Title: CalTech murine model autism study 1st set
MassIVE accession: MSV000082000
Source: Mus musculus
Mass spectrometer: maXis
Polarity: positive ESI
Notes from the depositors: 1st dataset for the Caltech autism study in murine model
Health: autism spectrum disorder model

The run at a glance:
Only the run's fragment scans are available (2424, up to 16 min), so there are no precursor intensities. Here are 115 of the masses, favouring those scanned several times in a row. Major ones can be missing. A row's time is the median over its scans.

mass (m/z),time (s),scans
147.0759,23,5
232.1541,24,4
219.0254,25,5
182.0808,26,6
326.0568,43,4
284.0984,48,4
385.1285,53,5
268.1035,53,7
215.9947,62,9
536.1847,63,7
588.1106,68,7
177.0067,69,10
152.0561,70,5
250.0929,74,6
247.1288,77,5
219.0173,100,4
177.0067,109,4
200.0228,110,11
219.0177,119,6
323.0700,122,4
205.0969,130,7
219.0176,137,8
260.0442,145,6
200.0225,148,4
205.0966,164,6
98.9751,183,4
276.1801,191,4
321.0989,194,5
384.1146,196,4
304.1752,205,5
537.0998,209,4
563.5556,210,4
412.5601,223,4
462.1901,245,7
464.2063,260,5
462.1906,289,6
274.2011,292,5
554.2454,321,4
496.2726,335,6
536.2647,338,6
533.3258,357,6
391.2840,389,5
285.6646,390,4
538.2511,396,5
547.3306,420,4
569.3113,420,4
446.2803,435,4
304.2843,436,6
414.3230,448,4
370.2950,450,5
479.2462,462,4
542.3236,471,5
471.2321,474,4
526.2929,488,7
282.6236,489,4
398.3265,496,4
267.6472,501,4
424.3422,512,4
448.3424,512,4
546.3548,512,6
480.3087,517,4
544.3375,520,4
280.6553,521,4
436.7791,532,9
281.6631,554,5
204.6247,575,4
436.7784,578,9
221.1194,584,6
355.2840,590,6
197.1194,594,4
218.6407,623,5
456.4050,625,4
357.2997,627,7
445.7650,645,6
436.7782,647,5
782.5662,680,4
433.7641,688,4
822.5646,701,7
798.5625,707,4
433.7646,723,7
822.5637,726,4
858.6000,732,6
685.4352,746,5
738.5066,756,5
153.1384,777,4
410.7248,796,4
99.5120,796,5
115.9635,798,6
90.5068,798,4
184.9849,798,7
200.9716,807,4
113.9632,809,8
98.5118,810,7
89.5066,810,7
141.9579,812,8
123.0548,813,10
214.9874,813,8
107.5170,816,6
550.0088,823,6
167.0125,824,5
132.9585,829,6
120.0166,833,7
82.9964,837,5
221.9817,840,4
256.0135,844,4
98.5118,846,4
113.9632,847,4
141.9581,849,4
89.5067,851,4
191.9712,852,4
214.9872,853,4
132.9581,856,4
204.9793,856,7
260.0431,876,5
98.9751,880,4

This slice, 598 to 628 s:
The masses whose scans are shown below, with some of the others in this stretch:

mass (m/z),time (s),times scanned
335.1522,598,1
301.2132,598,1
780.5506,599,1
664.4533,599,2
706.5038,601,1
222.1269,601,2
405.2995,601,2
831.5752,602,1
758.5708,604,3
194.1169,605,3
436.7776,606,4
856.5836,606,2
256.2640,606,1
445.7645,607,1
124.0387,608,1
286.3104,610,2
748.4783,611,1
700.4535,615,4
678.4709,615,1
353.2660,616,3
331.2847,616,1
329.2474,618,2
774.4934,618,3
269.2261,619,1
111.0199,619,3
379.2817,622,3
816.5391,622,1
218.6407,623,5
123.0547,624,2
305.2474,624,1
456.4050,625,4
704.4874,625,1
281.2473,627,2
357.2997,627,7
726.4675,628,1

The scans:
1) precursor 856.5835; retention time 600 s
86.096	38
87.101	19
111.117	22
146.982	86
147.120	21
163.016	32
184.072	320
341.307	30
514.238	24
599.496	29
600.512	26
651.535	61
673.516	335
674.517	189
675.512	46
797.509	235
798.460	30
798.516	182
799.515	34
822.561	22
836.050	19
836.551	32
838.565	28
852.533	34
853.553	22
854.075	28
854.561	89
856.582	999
Ion formula C48H84NNaO8P+; adduct and structure open. Confidence 0.97. Likely class: Glycerophospholipids.
Fragment ions:
  m/z 856.582 C48H84NNaO8P+ precursor
  m/z 838.565 C48H82NNaO7P+
  m/z 798.516 C45H76NaO8P+•
  m/z 797.509 C45H75NaO8P+
  m/z 651.535 C43H71O4+
  m/z 146.982 C2H5NaO4P+
  m/z 111.117 C8H15+
  m/z 86.096 C5H12N+

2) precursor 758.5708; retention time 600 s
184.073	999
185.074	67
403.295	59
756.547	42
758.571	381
Fragments are those of a phosphatidylcholine. Mass fits PC 34:2, C42H80NO8P, as [M+H]+.
Fragment ions:
  m/z 758.571 C42H81NO8P+ precursor
  m/z 403.295 C22H44O4P+
  m/z 184.073 C5H15NO4P+

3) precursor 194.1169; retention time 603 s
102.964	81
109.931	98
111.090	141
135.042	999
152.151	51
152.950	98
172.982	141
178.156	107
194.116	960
Best ion formula, uncertain: C11H16NO2+. This scan alone may not settle the call. Much of the strong signal is not assigned to this ion.

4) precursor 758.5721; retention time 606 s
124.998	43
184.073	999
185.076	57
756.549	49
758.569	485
Lipid: PC 34:2 (C42H80NO8P, [M+H]+). Sum composition; the individual chains are not resolved.
Fragment ions:
  m/z 758.569 C42H81NO8P+ precursor
  m/z 184.073 C5H15NO4P+
  m/z 124.998 C2H6O4P+

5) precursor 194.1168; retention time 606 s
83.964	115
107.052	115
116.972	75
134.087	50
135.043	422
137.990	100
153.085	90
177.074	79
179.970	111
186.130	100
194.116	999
Best ion formula, uncertain: C11H16NO2+.

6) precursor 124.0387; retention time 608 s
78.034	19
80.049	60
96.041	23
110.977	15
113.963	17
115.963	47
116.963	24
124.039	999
Best ion formula, uncertain: C6H6NO2+. This scan alone may not settle the call.

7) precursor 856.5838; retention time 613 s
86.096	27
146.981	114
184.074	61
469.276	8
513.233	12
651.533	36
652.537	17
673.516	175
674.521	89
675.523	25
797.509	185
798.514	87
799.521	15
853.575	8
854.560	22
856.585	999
Tentatively the lipid PC 40:6 (C48H84NO8P, [M+Na]+). Confidence 0.56.
Fragment ions:
  m/z 856.585 C48H84NNaO8P+ precursor
  m/z 799.521 C45H77NaO8P+
  m/z 797.509 C45H75NaO8P+
  m/z 146.981 C2H5NaO4P+
  m/z 86.096 C5H12N+

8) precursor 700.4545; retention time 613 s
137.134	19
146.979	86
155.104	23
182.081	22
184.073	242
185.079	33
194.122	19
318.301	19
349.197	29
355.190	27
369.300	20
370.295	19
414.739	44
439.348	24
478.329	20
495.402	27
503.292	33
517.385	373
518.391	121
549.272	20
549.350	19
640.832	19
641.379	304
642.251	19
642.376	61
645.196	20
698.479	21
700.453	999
Likely formula C35H68NO9P ([M+Na]+, ion C35H68NNaO9P+). Confidence 0.93. Likely class: Glycerophospholipids.
Fragment ions:
  m/z 700.453 C35H68NNaO9P+ precursor
  m/z 642.376 C31H58NNaO9P+
  m/z 641.379 C32H59NaO9P+
  m/z 478.329 C24H49NO6P+
  m/z 370.295 C21H40NO4+
  m/z 369.300 C22H41O4+
  m/z 355.190 C22H27O4+
  m/z 318.301 C18H40NO3+
  m/z 182.081 C9H12NO3+
  m/z 155.104 C7H16NaO2+
  m/z 146.979 C3HNO6+•

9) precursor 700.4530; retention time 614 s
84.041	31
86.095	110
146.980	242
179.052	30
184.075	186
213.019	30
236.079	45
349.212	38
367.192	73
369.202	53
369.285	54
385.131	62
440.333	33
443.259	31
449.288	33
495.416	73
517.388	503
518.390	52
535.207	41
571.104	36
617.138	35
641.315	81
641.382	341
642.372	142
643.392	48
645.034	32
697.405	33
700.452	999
Likely formula C35H68NO9P ([M+Na]+, ion C35H68NNaO9P+). This scan alone may not settle the call. Confidence 0.92.
Fragment ions:
  m/z 700.452 C35H68NNaO9P+ precursor
  m/z 643.392 C32H61NaO9P+
  m/z 642.372 C31H58NNaO9P+
  m/z 184.075 C12H10NO+
  m/z 146.980 C3HNO6+•
  m/z 84.041 C2H7NNaO+

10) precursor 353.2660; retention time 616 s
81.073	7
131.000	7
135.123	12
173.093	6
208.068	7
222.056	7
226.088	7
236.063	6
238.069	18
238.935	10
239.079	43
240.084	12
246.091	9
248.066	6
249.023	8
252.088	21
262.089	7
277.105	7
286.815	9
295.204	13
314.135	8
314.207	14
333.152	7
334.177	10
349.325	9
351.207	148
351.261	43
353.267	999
Ion formula C19H38NaO4+; adduct and structure open. Another ion of the same compound would help confirm this.

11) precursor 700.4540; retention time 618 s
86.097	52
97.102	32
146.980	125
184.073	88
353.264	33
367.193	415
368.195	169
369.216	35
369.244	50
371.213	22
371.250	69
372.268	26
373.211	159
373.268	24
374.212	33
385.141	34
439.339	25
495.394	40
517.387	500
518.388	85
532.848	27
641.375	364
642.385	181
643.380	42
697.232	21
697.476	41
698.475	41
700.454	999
Likely formula C35H68NO9P ([M+Na]+, ion C35H68NNaO9P+). This scan alone may not settle the call. Confidence 0.76.
Fragment ions:
  m/z 700.454 C35H68NNaO9P+ precursor
  m/z 641.375 C32H59NaO9P+
  m/z 373.268 C22H38NaO3+
  m/z 372.268 C27H34N+
  m/z 369.244 C27H31N+•
  m/z 353.264 C19H38NaO4+
  m/z 146.980 C2H5NaO4P+
  m/z 97.102 C7H13+
  m/z 86.097 C5H12N+

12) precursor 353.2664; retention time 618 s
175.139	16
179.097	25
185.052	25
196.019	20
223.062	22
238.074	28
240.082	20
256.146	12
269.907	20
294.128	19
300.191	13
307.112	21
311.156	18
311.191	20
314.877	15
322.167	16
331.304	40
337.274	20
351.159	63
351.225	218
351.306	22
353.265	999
Ion formula C19H38NaO4+; adduct and structure open. Another ion of the same compound would help confirm this.

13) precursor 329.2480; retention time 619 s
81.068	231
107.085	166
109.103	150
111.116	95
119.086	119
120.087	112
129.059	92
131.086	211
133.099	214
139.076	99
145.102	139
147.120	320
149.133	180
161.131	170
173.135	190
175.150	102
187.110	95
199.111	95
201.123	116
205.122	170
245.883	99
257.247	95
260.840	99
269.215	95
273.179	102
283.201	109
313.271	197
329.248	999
Ion formula C22H33O2+; adduct and structure open. This scan alone may not settle the call.

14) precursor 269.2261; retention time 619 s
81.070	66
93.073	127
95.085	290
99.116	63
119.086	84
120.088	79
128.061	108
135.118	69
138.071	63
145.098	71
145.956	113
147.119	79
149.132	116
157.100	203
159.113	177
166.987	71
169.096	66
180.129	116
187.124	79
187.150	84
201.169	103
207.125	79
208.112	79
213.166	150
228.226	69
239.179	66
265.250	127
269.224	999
Best ion formula, uncertain: C20H29+.

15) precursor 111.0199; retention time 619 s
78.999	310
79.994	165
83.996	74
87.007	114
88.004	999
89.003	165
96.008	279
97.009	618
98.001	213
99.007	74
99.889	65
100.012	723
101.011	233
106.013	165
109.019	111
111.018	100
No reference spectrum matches. No confident formula. By mass alone: 96.008 C4H2NO2+.

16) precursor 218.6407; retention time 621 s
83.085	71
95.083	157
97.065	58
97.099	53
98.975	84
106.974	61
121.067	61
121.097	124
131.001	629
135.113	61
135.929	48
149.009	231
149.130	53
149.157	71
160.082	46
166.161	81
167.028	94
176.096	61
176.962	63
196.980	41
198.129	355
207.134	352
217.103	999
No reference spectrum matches. No confident formula.

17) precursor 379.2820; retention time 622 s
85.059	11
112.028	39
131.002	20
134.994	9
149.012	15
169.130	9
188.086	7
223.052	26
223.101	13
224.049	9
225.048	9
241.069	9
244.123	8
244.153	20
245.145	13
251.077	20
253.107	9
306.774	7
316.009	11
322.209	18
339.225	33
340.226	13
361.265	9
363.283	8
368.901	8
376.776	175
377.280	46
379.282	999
Best ion formula, uncertain: C21H40NaO4+.

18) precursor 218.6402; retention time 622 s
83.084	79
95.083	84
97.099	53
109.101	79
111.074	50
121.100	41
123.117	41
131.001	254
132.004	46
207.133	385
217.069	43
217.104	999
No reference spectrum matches. No confident formula.

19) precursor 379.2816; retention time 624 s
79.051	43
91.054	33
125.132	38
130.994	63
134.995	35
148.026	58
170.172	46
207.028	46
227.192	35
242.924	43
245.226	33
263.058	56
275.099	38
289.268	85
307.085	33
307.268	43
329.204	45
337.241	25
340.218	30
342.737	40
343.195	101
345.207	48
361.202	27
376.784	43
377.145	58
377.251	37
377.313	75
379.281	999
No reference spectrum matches. No confident formula. By mass alone: 125.132 C9H17+, 91.054 C7H7+.

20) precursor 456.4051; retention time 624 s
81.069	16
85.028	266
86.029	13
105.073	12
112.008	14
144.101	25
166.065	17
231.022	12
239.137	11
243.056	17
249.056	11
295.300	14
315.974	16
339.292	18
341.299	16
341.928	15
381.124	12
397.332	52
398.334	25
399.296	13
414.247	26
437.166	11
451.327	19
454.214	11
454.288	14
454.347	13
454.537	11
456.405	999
Lipid: CAR 20:0 (C27H53NO4, [M+H]+).
Fragment ions:
  m/z 456.405 C27H54NO4+ precursor
  m/z 397.332 C24H45O4+
  m/z 295.300 C20H39O+
  m/z 144.101 C7H14NO2+
  m/z 85.028 C4H5O2+
  m/z 81.069 C6H9+

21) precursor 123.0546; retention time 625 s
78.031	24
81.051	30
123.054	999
Best ion formula, uncertain: C6H7N2O+. This scan alone may not settle the call.

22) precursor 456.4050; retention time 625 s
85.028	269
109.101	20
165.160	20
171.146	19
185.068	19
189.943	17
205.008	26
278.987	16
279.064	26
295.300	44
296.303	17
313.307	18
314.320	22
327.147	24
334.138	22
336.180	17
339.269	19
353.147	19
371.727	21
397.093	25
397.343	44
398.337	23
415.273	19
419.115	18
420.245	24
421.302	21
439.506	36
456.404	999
Ion formula C27H54NO4+; adduct and structure open. Confidence 0.96. Likely class: Fatty Acyls.
Fragment ions:
  m/z 456.404 C27H54NO4+ precursor
  m/z 295.300 C20H39O+
  m/z 109.101 C8H13+
  m/z 85.028 C4H5O2+

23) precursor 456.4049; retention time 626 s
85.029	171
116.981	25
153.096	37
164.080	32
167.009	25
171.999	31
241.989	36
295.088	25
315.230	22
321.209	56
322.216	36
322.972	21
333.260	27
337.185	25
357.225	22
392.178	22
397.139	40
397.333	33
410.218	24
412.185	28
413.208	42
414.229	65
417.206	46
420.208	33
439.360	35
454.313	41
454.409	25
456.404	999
Best ion formula, uncertain: C27H54NO4+.

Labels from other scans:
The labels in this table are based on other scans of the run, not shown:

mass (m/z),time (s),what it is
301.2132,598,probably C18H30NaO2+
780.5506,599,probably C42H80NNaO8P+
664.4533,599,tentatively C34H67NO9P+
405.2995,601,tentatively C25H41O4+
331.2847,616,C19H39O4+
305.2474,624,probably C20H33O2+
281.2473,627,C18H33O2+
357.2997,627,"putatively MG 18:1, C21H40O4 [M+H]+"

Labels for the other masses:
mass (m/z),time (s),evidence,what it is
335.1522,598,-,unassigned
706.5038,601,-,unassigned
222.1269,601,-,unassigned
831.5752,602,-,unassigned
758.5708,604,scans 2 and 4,"PC 34:2, C42H80NO8P [M+H]+"
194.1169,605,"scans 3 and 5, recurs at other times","tentatively C11H16NO2+ (the spectrum may be mixed) (perhaps background, or a peak's tail)"
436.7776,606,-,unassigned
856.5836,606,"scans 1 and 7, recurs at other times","tentatively PC 40:6, C48H84NO8P [M+Na]+ (perhaps background, or a peak's tail)"
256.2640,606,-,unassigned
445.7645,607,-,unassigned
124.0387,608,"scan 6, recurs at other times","tentatively C6H6NO2+ (perhaps background, or a peak's tail)"
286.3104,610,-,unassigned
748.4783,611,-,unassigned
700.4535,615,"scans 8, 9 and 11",probably C35H68NO9P [M+Na]+
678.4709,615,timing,probably [M+H]+ of the molecule that gives 700.4535 (C35H68NO9P)
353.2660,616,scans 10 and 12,probably C19H38NaO4+
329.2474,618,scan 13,probably C22H33O2+
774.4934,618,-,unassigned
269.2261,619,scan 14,tentatively C20H29+
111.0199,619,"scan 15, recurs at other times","unassigned (perhaps background, or a peak's tail)"
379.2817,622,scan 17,tentatively C21H40NaO4+
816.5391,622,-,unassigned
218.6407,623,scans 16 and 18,unassigned
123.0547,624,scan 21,tentatively C6H7N2O+
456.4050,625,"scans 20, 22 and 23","CAR 20:0, C27H53NO4 [M+H]+"
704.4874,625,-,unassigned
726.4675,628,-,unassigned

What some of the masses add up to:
- At 615 s, 2 masses probably come from one molecule, C35H68NO9P: 700.4535 [M+Na]+ and 678.4709 [M+H]+.